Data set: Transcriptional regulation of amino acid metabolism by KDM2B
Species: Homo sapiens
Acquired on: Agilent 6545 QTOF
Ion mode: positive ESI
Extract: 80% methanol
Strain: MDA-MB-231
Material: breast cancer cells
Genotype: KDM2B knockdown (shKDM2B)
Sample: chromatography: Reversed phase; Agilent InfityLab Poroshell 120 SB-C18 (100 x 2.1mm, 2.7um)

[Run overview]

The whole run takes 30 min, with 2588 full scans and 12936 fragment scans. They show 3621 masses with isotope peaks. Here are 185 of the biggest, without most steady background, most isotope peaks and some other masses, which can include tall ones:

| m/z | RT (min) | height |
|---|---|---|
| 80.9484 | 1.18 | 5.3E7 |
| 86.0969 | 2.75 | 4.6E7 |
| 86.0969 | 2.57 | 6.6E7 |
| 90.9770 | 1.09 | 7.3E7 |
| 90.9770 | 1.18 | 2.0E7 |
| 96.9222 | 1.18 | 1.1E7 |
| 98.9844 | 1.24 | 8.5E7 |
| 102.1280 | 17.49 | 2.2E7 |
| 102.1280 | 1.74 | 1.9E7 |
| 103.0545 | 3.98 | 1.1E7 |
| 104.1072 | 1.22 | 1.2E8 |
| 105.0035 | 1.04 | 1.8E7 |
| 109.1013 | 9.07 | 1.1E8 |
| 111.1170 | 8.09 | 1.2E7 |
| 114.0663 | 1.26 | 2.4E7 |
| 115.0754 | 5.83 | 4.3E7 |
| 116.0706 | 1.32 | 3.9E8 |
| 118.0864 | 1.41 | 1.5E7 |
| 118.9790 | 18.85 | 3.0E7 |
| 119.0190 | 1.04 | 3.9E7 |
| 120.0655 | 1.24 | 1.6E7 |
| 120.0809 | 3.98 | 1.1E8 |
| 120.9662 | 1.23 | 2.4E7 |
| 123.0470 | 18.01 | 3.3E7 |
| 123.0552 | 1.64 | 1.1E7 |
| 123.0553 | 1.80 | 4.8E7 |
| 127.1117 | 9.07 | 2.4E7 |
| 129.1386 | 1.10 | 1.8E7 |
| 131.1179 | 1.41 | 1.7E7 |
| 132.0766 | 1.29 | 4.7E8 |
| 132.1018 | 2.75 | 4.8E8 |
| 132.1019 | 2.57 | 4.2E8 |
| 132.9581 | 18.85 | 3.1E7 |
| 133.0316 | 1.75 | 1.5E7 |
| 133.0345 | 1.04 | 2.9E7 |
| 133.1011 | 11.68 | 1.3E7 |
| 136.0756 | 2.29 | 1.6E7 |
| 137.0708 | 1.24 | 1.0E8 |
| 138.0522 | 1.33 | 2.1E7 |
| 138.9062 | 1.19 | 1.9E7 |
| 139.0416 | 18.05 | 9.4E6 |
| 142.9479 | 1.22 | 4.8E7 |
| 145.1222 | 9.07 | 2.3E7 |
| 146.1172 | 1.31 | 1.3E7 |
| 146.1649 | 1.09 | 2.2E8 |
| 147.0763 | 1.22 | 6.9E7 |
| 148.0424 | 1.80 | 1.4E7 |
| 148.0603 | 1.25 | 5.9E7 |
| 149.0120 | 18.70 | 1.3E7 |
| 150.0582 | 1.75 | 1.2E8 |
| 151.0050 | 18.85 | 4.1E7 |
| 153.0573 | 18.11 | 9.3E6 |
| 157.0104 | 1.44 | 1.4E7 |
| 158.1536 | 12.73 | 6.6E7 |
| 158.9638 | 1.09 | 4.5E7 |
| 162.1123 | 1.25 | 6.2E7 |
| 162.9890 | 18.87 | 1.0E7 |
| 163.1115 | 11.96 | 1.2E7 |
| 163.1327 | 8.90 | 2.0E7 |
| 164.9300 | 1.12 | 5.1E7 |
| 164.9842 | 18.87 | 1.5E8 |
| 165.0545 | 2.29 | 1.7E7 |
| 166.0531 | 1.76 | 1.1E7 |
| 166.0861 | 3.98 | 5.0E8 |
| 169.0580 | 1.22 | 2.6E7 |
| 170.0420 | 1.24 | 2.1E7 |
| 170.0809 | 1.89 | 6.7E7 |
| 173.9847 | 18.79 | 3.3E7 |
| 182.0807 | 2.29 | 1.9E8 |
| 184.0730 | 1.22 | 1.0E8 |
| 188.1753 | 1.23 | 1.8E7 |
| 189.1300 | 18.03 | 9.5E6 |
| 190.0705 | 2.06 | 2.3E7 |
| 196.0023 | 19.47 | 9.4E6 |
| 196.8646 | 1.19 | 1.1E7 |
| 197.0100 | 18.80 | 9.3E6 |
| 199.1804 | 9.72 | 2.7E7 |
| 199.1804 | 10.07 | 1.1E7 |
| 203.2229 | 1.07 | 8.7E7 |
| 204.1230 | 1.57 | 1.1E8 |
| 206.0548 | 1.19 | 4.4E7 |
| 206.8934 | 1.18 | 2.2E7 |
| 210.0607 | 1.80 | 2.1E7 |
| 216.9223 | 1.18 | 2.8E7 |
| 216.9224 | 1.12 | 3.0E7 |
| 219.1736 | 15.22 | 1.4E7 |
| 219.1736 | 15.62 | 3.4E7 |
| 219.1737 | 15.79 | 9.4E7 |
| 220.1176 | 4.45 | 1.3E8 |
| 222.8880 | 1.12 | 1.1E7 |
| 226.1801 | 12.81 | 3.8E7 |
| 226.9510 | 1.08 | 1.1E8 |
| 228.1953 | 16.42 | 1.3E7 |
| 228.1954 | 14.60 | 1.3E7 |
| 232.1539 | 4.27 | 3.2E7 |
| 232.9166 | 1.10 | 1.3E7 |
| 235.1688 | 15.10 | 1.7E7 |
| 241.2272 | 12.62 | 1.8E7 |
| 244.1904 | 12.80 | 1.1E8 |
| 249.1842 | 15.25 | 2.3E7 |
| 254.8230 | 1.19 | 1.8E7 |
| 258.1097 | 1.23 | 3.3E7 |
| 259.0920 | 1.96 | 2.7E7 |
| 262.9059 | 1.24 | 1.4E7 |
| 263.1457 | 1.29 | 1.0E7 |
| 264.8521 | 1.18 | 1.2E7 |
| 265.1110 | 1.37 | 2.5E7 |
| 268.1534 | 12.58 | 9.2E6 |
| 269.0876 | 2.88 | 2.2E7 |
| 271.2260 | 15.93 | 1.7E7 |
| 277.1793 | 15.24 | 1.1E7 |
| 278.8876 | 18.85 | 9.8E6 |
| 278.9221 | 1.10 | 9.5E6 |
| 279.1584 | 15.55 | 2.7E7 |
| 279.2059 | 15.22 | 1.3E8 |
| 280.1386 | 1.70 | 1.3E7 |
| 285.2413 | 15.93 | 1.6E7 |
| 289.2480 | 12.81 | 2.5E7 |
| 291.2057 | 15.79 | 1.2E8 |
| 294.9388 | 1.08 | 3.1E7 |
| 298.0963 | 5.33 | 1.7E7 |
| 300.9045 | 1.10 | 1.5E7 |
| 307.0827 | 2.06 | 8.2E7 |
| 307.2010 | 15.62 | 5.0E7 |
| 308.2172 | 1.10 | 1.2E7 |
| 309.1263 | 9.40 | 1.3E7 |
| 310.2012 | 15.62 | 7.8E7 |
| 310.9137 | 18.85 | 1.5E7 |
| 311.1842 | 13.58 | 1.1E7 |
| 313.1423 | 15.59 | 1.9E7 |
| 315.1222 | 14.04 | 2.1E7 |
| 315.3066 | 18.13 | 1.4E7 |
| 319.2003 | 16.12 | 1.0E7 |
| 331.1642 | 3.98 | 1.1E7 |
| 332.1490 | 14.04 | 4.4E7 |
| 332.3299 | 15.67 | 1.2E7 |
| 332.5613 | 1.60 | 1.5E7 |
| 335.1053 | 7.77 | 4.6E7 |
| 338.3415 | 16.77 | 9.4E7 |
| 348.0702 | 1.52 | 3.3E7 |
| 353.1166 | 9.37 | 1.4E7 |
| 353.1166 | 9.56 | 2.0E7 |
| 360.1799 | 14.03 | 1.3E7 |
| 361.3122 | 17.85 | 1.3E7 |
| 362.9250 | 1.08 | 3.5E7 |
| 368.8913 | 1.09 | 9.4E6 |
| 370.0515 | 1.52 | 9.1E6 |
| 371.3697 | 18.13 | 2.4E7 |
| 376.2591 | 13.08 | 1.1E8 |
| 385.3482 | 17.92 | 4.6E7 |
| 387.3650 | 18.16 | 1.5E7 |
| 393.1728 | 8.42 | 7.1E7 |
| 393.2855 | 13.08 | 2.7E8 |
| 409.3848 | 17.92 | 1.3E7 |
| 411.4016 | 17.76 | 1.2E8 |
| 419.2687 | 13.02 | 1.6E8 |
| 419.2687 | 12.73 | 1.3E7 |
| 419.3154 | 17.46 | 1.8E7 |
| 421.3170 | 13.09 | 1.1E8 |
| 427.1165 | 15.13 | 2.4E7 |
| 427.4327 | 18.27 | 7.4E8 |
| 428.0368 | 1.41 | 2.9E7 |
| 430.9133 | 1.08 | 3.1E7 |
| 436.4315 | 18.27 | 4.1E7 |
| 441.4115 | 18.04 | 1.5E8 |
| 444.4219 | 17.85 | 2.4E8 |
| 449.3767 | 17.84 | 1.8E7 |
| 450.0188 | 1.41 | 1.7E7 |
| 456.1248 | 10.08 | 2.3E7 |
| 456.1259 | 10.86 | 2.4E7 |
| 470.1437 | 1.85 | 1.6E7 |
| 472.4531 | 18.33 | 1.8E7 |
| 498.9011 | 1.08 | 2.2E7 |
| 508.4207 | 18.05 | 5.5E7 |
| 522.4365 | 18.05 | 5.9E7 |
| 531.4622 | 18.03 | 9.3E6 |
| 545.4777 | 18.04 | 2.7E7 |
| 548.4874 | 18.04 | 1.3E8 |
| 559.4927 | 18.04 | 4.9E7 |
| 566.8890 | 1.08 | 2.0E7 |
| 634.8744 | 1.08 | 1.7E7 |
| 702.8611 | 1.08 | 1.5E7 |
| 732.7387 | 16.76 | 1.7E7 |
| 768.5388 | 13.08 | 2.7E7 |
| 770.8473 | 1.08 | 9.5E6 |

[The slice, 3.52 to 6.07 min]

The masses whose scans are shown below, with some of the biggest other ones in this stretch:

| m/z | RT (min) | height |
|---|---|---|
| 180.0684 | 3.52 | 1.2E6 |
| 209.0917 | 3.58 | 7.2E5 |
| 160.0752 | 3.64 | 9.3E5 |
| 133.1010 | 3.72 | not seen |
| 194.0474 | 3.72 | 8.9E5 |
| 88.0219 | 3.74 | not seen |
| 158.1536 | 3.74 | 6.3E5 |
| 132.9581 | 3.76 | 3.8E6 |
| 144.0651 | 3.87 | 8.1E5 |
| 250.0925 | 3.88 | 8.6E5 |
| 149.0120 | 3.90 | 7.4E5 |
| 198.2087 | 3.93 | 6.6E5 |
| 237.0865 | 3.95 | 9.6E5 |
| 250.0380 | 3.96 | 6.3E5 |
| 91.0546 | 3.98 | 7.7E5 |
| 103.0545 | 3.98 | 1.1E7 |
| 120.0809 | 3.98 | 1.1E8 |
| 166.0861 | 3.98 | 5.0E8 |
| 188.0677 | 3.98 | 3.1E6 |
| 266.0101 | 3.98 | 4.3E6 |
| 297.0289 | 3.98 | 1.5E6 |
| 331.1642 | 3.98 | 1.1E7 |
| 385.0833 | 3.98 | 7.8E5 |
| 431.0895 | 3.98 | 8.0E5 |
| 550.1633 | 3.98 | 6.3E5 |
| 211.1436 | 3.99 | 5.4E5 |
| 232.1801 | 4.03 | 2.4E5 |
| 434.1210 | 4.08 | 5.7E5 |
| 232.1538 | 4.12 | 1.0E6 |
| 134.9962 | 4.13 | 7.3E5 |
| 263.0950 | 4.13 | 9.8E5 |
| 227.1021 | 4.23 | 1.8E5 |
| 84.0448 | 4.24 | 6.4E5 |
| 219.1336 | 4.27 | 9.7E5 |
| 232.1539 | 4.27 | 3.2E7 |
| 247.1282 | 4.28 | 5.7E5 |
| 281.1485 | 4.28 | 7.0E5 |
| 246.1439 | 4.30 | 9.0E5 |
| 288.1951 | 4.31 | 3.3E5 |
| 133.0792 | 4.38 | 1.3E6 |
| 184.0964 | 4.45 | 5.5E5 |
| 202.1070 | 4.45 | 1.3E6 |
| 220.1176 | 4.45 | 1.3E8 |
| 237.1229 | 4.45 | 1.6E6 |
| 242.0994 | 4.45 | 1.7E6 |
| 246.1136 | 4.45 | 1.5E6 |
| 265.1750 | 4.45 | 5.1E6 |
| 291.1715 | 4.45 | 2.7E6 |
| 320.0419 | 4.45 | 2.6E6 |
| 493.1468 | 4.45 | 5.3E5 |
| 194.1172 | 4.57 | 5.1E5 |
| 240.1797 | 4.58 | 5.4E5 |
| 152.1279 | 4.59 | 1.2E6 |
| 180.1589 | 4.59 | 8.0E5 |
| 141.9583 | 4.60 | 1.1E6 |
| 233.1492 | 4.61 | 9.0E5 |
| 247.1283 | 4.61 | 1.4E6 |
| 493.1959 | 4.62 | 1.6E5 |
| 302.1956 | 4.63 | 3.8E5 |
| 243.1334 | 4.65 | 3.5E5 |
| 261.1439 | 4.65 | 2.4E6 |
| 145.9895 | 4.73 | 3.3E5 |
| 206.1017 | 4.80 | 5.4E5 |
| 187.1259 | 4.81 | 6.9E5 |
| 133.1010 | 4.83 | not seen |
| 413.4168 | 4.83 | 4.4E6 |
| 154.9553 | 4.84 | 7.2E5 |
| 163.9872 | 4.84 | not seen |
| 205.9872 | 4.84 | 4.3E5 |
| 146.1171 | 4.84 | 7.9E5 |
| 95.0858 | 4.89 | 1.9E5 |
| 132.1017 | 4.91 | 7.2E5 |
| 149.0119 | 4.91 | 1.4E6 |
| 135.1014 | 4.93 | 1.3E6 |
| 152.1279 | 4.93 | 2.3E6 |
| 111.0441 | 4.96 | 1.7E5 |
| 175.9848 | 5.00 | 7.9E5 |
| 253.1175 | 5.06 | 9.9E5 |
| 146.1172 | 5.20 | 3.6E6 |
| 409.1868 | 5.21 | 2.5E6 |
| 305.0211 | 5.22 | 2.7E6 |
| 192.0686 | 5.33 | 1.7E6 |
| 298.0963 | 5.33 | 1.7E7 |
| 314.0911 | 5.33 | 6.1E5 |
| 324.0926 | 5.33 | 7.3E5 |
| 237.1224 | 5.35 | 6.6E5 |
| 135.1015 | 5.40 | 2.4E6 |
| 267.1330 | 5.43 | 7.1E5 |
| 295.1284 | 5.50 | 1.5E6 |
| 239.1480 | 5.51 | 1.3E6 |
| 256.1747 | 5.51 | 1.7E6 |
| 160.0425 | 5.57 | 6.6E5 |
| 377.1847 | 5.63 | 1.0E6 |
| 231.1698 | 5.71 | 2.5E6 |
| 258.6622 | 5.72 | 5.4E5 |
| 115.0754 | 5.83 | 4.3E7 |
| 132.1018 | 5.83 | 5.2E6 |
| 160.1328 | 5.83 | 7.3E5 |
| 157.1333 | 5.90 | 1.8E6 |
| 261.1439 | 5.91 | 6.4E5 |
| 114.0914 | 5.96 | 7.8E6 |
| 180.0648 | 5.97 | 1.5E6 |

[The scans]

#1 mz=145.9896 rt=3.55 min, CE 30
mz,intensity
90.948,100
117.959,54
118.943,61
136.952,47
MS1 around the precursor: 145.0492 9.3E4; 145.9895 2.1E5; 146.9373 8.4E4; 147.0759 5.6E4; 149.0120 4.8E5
Reads as inorganic or metal-containing ion.

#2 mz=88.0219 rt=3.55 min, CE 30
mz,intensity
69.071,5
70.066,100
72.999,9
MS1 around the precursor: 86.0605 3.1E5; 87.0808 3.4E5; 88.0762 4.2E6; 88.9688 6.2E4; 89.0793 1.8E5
No annotation.

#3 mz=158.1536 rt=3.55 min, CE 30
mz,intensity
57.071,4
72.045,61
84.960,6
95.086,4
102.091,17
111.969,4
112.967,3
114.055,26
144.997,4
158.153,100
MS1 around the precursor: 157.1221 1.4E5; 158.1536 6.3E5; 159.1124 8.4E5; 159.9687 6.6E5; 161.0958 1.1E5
Precursor loses C4H8 to 102.091. Ion C9H20NO+, likely [M+H]+ of C9H19NO; structure open.

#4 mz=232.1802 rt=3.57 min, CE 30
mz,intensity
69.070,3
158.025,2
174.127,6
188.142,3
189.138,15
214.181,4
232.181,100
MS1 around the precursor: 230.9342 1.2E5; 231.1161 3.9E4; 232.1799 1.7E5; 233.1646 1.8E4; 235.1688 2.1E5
Tentative composition C14H22N3+. This scan alone may not settle the call.

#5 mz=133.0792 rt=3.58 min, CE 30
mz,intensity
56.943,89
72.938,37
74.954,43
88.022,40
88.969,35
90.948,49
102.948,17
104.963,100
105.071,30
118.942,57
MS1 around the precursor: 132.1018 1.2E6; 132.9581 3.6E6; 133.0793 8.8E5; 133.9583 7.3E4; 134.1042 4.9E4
Precursor loses C2H7N to 88.022. Tentative composition C5H13N2S+. Much of the strong signal is not assigned to this ion. The spectrum may be mixed.

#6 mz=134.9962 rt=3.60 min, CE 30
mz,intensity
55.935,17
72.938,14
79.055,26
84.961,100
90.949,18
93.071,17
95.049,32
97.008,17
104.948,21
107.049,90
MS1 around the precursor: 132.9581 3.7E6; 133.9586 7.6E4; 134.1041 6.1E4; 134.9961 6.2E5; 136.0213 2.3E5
No confident match or formula.

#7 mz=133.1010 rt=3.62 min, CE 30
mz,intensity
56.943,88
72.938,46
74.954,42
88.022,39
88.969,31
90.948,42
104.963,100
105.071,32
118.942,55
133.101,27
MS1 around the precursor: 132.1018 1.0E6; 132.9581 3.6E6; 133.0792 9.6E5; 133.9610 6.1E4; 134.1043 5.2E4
Reads as inorganic or metal-containing ion.

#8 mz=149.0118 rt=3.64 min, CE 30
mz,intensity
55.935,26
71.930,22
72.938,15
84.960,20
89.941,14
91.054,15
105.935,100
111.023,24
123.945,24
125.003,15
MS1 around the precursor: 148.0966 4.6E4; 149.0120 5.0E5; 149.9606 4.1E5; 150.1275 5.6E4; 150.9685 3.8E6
Reads as inorganic or metal-containing ion.

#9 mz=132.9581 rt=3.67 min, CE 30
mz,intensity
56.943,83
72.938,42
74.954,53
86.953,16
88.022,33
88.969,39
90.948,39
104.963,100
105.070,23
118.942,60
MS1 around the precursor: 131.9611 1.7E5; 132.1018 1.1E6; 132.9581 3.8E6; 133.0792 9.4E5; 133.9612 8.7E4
Reads as inorganic or metal-containing ion.

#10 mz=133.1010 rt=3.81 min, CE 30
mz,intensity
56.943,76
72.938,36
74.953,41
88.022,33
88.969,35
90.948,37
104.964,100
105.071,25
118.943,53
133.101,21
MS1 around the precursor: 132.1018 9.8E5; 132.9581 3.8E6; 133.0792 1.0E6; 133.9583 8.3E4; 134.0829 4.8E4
Reads as inorganic or metal-containing ion.

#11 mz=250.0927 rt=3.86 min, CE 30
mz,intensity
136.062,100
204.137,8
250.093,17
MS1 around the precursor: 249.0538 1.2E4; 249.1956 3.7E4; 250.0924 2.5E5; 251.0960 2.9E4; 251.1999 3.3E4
The ion is C10H12N5O3+. Another ion of the same compound would help confirm this.

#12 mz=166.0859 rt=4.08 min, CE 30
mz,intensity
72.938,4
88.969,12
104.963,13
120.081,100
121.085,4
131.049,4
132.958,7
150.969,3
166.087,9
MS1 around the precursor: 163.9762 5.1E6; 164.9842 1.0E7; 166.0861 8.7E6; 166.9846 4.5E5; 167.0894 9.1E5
The ion is C9H12NO2+. Likely class: Carboxylic acids and derivatives. Possibly formed in the source.

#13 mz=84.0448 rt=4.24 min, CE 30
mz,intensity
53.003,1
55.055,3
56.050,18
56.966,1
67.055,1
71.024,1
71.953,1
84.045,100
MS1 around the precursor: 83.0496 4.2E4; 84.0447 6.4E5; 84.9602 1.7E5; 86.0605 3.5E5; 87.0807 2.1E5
Precursor loses CO to 56.050. Small ions: 56.050 C3H6N+.

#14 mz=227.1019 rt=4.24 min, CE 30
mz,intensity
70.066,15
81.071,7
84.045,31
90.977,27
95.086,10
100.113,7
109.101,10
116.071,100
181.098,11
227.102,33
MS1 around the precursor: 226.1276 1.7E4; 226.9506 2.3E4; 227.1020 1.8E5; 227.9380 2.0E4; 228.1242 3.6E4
Ion C10H15N2O4+, likely [M+H]+ of C10H14N2O4; structure open. Likely class: Carboxylic acids and derivatives.

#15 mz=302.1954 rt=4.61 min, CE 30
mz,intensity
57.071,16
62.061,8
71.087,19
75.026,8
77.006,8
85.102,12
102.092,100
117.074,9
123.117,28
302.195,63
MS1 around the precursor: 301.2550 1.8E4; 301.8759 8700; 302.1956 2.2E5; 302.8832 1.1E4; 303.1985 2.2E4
Small ions: 123.117 C9H15+, 102.092 C5H12NO+, 85.102 C6H13+, 62.061 C2H8NO+, 57.071 C4H9+. Candidate ion formulas, none certain: C15H28NO5+, score 0.65. If right, neutral C15H27NO5, [M+H]+.

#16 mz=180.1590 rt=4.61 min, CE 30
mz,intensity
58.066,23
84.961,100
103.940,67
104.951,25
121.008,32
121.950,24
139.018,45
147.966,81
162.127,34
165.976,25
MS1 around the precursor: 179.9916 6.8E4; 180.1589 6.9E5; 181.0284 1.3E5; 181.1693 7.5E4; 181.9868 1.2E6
No annotation.

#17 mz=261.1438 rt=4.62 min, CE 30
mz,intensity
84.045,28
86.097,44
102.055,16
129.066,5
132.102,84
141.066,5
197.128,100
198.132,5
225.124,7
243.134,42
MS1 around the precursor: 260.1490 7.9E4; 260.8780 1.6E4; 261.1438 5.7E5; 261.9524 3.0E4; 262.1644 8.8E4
Precursor loses H2O to 243.134, C5H7NO3 to 132.102. Ion C11H21N2O5+, likely [M+H]+ of C11H20N2O5; structure open. Likely class: Carboxylic acids and derivatives.
Chance of each structure for C11H20N2O5 [M+H]+: Glu-Leu, CC(C)CC(NC(=O)C(N)CCC(=O)O)C(=O)O: 34%; glutamylisoleucine, CCC(C)C(NC(=O)C(N)CCC(=O)O)C(=O)O: 5%; something else: 61%

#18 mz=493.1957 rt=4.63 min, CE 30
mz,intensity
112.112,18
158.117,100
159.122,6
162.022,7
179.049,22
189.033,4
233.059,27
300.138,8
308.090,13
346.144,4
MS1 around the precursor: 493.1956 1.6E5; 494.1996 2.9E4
Tentative composition C19H33N4O9S+.

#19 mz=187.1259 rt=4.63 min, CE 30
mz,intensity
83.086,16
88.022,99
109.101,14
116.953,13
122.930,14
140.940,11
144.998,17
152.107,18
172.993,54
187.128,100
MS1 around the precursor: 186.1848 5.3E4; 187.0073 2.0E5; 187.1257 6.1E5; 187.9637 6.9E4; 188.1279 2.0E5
Small ions: 109.101 C8H13+, 83.086 C6H11+.

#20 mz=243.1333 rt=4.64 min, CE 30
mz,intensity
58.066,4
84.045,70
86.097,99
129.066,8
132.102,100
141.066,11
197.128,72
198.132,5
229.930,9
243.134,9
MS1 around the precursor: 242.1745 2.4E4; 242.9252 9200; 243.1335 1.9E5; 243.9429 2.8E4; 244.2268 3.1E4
Comes out with scan 17, and together they fit one molecule, C11H20N2O5, as [M+H]+ there and [M+H-H2O]+ here. That would make the ion C11H19N2O4+.

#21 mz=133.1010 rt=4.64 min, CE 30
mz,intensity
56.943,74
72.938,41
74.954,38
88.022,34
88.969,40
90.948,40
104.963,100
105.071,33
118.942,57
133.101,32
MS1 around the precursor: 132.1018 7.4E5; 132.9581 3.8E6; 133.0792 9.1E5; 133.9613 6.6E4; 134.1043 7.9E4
Reads as inorganic or metal-containing ion.

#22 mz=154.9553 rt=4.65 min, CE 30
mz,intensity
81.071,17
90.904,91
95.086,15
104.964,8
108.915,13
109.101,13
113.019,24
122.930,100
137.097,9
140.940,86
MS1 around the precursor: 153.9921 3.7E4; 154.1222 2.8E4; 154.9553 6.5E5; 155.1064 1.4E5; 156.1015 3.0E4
Precursor loses CH4O to 122.930, C2H6O to 108.915.

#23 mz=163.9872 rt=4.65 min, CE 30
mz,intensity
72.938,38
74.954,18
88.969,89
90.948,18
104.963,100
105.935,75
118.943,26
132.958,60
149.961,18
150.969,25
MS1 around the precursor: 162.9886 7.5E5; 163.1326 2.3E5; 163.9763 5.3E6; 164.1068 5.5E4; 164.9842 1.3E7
Reads as inorganic or metal-containing ion.

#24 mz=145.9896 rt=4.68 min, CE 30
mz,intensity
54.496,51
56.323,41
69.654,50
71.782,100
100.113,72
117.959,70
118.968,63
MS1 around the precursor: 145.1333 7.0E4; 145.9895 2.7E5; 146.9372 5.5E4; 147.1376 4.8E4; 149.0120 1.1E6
Reads as inorganic or metal-containing ion.

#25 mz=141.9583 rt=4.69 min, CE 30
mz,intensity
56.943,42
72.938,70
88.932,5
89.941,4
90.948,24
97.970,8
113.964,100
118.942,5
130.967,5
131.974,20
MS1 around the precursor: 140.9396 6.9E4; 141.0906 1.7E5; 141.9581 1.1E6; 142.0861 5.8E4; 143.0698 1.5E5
Reads as inorganic or metal-containing ion.

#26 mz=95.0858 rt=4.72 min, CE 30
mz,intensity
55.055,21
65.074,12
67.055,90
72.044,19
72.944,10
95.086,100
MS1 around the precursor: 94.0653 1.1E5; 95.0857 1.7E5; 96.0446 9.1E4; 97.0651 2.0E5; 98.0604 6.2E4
Precursor loses C2H4 to 67.055. The ion is C7H11+. This scan alone may not settle the call.
Chance of each structure for C7H12O [M+H-H2O]+: 2E,4Z-Heptadien-1-ol, CCC=CC=CCO: 12%; something else: 88%

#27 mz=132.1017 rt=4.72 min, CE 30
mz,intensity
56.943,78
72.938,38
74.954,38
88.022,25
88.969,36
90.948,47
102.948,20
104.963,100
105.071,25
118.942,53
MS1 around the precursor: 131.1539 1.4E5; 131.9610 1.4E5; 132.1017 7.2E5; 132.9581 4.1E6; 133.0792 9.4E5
The ion is C6H14NO2+. Much of the strong signal is not assigned to this ion.

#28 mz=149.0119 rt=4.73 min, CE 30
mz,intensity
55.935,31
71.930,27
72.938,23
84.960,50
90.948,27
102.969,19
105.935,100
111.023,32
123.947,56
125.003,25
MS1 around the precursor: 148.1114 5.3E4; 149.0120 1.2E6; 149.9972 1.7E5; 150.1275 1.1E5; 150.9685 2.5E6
Reads as inorganic or metal-containing ion.

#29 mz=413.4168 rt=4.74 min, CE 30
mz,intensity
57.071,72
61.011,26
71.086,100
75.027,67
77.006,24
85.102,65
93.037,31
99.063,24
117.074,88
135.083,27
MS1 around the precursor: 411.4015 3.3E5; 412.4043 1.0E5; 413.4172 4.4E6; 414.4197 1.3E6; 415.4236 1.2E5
Small ions: 85.102 C6H13+, 71.086 C5H11+.

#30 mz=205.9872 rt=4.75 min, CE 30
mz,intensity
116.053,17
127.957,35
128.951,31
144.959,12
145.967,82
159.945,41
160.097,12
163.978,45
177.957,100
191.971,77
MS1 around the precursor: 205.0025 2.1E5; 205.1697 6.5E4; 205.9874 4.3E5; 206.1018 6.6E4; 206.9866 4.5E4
Reads as inorganic or metal-containing ion.

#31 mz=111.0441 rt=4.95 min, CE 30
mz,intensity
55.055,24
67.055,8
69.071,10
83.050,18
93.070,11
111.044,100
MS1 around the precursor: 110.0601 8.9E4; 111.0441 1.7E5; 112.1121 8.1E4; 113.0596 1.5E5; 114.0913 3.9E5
Ion C6H7O2+, likely [M+H]+ of C6H6O2; structure open.
Chance of each structure for C6H6O2 [M+H]+: Hydroquinone, Oc1ccc(O)cc1: 22%; Resorcinol, Oc1cccc(O)c1: 12%; Catechol, Oc1ccccc1O: 7%; something else: 59%

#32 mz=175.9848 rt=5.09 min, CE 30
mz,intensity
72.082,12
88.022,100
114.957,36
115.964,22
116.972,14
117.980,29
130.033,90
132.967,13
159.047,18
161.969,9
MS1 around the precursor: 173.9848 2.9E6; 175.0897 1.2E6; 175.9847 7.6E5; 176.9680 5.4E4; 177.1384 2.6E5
Precursor loses C2H4O2 to 115.964.

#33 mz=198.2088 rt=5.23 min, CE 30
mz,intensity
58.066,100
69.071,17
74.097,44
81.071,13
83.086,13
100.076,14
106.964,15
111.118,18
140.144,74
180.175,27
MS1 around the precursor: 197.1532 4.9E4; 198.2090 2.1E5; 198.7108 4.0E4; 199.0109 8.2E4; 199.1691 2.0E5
Small ions: 140.144 C9H18N+.

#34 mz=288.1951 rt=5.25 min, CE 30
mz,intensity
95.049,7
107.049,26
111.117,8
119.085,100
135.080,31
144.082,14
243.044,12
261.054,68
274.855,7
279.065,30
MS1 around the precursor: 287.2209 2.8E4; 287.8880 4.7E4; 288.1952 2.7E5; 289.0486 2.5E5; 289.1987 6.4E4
Tentative composition C18H26NO2+. This spectrum alone may not be enough to confirm it.

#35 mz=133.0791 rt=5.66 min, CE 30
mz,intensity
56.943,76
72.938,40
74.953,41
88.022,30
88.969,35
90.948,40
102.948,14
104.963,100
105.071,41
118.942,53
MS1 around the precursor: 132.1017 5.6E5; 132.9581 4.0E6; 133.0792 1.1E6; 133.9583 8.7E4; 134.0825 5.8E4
Precursor loses C2H7N to 88.022. Tentative composition C5H13N2S+. Much of the strong signal is not assigned to this ion. The spectrum may be mixed.

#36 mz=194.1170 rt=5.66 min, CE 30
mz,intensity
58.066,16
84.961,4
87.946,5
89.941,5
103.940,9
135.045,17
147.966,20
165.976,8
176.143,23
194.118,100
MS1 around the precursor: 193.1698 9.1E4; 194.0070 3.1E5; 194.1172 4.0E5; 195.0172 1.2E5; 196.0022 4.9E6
Precursor loses C3H9N to 135.045. The ion is C11H16NO2+. This scan alone may not settle the call.

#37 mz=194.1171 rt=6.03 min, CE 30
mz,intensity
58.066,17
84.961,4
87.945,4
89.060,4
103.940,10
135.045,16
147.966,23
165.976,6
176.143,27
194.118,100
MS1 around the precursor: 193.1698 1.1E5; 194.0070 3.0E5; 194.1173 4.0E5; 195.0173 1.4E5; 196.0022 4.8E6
Precursor loses C3H9N to 135.045. Tentative composition C11H16NO2+. This scan alone may not settle the call.

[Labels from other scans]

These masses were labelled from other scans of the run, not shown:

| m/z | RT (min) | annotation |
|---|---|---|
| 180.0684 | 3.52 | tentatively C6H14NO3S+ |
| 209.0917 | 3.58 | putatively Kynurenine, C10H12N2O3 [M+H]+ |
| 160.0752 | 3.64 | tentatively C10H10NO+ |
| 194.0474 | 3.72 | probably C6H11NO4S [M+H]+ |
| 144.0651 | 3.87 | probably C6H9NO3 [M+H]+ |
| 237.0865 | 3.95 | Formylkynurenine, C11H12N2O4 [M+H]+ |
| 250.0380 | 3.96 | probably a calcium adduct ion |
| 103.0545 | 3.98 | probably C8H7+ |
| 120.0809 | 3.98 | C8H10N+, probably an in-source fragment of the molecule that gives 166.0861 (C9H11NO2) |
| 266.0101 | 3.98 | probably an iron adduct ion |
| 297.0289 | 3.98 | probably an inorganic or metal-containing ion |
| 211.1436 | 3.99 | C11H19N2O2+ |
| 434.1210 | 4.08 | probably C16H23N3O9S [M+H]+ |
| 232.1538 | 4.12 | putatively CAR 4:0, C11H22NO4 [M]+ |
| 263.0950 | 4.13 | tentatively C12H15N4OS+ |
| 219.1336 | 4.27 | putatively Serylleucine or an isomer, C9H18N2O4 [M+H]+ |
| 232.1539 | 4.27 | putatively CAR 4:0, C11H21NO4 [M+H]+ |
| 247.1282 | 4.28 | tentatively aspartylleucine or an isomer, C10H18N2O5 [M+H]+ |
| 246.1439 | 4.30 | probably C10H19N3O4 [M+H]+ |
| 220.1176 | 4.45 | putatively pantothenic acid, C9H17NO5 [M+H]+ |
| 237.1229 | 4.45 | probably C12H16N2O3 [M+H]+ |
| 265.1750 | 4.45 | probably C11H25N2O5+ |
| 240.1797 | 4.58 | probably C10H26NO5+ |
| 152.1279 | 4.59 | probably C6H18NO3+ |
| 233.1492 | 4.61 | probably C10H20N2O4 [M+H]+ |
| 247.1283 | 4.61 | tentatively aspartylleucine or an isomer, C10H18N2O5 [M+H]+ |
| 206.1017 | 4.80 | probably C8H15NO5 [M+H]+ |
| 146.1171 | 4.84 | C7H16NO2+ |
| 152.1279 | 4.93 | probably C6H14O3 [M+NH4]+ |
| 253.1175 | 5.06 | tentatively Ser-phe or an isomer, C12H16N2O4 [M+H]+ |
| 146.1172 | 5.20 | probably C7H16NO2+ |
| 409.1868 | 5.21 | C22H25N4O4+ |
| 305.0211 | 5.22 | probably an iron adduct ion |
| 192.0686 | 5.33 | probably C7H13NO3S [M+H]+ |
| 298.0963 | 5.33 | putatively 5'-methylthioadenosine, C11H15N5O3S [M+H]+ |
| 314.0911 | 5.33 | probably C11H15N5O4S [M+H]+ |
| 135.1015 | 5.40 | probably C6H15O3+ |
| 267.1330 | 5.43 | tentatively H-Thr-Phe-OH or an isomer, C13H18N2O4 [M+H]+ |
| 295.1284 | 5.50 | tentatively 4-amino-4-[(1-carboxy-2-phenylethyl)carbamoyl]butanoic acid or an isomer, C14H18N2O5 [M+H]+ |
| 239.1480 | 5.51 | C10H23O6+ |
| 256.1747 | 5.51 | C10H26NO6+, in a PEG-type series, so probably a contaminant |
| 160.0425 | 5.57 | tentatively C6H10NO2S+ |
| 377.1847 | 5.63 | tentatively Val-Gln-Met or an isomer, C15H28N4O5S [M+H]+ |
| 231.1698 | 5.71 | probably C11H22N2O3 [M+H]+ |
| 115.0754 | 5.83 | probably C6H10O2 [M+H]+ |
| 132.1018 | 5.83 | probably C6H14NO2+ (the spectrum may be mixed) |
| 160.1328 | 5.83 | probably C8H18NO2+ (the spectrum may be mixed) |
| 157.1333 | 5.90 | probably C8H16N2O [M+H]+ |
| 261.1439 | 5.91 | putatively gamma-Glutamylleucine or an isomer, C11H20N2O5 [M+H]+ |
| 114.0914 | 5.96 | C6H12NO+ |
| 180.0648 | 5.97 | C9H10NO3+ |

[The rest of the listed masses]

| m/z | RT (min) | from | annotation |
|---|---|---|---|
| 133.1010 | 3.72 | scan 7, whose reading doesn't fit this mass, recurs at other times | unlabelled (perhaps background, or a peak's tail) |
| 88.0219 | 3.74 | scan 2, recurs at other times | unlabelled (perhaps background, or a peak's tail) |
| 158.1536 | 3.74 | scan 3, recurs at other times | probably C9H19NO [M+H]+ (perhaps background, or a peak's tail) |
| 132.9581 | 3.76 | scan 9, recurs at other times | probably an inorganic or metal-containing ion (perhaps background, or a peak's tail) |
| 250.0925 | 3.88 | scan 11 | probably C10H12N5O3+ |
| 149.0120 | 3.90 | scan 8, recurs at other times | probably an inorganic or metal-containing ion (perhaps background, or a peak's tail) |
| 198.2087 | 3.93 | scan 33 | unlabelled |
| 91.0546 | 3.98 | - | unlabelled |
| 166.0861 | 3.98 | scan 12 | C9H12NO2+, which with 188.0677, 331.1642 and 120.0809 fits [M+H]+ of C9H11NO2 |
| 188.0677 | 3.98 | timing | probably [M+Na]+ of the molecule that gives 166.0861 (C9H11NO2) |
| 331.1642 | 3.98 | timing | probably [2M+H]+ of the molecule that gives 166.0861 (C9H11NO2) |
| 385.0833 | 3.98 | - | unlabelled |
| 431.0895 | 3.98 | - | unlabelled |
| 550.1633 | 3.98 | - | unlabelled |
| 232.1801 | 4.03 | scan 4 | tentatively C14H22N3+ |
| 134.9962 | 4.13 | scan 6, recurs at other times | unlabelled (perhaps background, or a peak's tail) |
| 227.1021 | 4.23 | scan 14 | probably C10H14N2O4 [M+H]+ |
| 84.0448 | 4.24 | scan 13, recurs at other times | unlabelled (perhaps background, or a peak's tail) |
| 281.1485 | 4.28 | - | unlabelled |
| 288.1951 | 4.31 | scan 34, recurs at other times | tentatively C18H26NO2+ (perhaps background, or a peak's tail) |
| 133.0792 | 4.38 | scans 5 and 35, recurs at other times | tentatively C5H13N2S+ (the spectrum may be mixed) (perhaps background, or a peak's tail) |
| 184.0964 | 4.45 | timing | probably [M+H-2H2O]+ of the molecule that gives 220.1176 (putatively pantothenic acid) |
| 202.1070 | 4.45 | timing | probably [M+H-H2O]+ of the molecule that gives 220.1176 (putatively pantothenic acid) |
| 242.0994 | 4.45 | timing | probably [M+Na]+ of the molecule that gives 220.1176 (putatively pantothenic acid) |
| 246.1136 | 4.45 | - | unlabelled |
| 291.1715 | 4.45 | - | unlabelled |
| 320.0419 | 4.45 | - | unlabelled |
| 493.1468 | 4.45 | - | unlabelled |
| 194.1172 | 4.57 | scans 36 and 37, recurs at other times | probably C11H16NO2+ (perhaps background, or a peak's tail) |
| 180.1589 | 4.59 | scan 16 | unlabelled |
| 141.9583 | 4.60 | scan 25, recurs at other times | probably an inorganic or metal-containing ion (perhaps background, or a peak's tail) |
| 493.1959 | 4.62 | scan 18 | tentatively C19H33N4O9S+ |
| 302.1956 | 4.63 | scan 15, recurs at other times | unlabelled (perhaps background, or a peak's tail) |
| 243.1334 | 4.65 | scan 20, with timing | probably [M+H-H2O]+ of the molecule that gives 261.1439 (C11H20N2O5) |
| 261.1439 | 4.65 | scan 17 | probably C11H20N2O5 [M+H]+ |
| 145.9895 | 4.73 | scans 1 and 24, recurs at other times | probably an inorganic or metal-containing ion (perhaps background, or a peak's tail) |
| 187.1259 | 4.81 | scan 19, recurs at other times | unlabelled (perhaps background, or a peak's tail) |
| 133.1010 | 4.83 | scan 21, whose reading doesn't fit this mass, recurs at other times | unlabelled (perhaps background, or a peak's tail) |
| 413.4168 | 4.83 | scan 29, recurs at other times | unlabelled (perhaps background, or a peak's tail) |
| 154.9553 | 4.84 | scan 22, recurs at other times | unlabelled (perhaps background, or a peak's tail) |
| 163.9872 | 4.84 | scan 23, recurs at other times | probably an inorganic or metal-containing ion (not in the survey scan, so doubtful) (perhaps background, or a peak's tail) |
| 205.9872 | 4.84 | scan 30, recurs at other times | probably an inorganic or metal-containing ion (perhaps background, or a peak's tail) |
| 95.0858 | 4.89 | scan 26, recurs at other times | probably C7H11+ (perhaps background, or a peak's tail) |
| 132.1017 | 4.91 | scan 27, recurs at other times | probably C6H14NO2+ (the spectrum may be mixed) (perhaps background, or a peak's tail) |
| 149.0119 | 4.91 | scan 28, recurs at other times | probably an inorganic or metal-containing ion (perhaps background, or a peak's tail) |
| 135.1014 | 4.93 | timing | probably [M+H]+ of the molecule that gives 152.1279 (C6H14O3) |
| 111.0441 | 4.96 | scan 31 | probably C6H6O2 [M+H]+ |
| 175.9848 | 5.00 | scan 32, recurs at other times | unlabelled (perhaps background, or a peak's tail) |
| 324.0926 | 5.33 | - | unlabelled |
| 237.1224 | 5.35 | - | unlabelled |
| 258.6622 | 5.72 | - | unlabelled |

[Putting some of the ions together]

- At 3.98 min, 4 masses probably come from one molecule, C9H11NO2: 166.0861 [M+H]+, 188.0677 [M+Na]+, 331.1642 [2M+H]+ and 120.0809 fragment.
- At 4.45 min, 4 masses probably come from one molecule, putatively pantothenic acid (C9H17NO5): 220.1176 [M+H]+, 242.0994 [M+Na]+, 202.1070 [M+H-H2O]+ and 184.0964 [M+H-2H2O]+.
- At 4.65 min, 2 masses probably come from one molecule, C11H20N2O5: 261.1439 [M+H]+ and 243.1334 [M+H-H2O]+.
- At 4.93 min, 2 masses probably come from one molecule, C6H14O3: 152.1279 [M+NH4]+ and 135.1014 [M+H]+.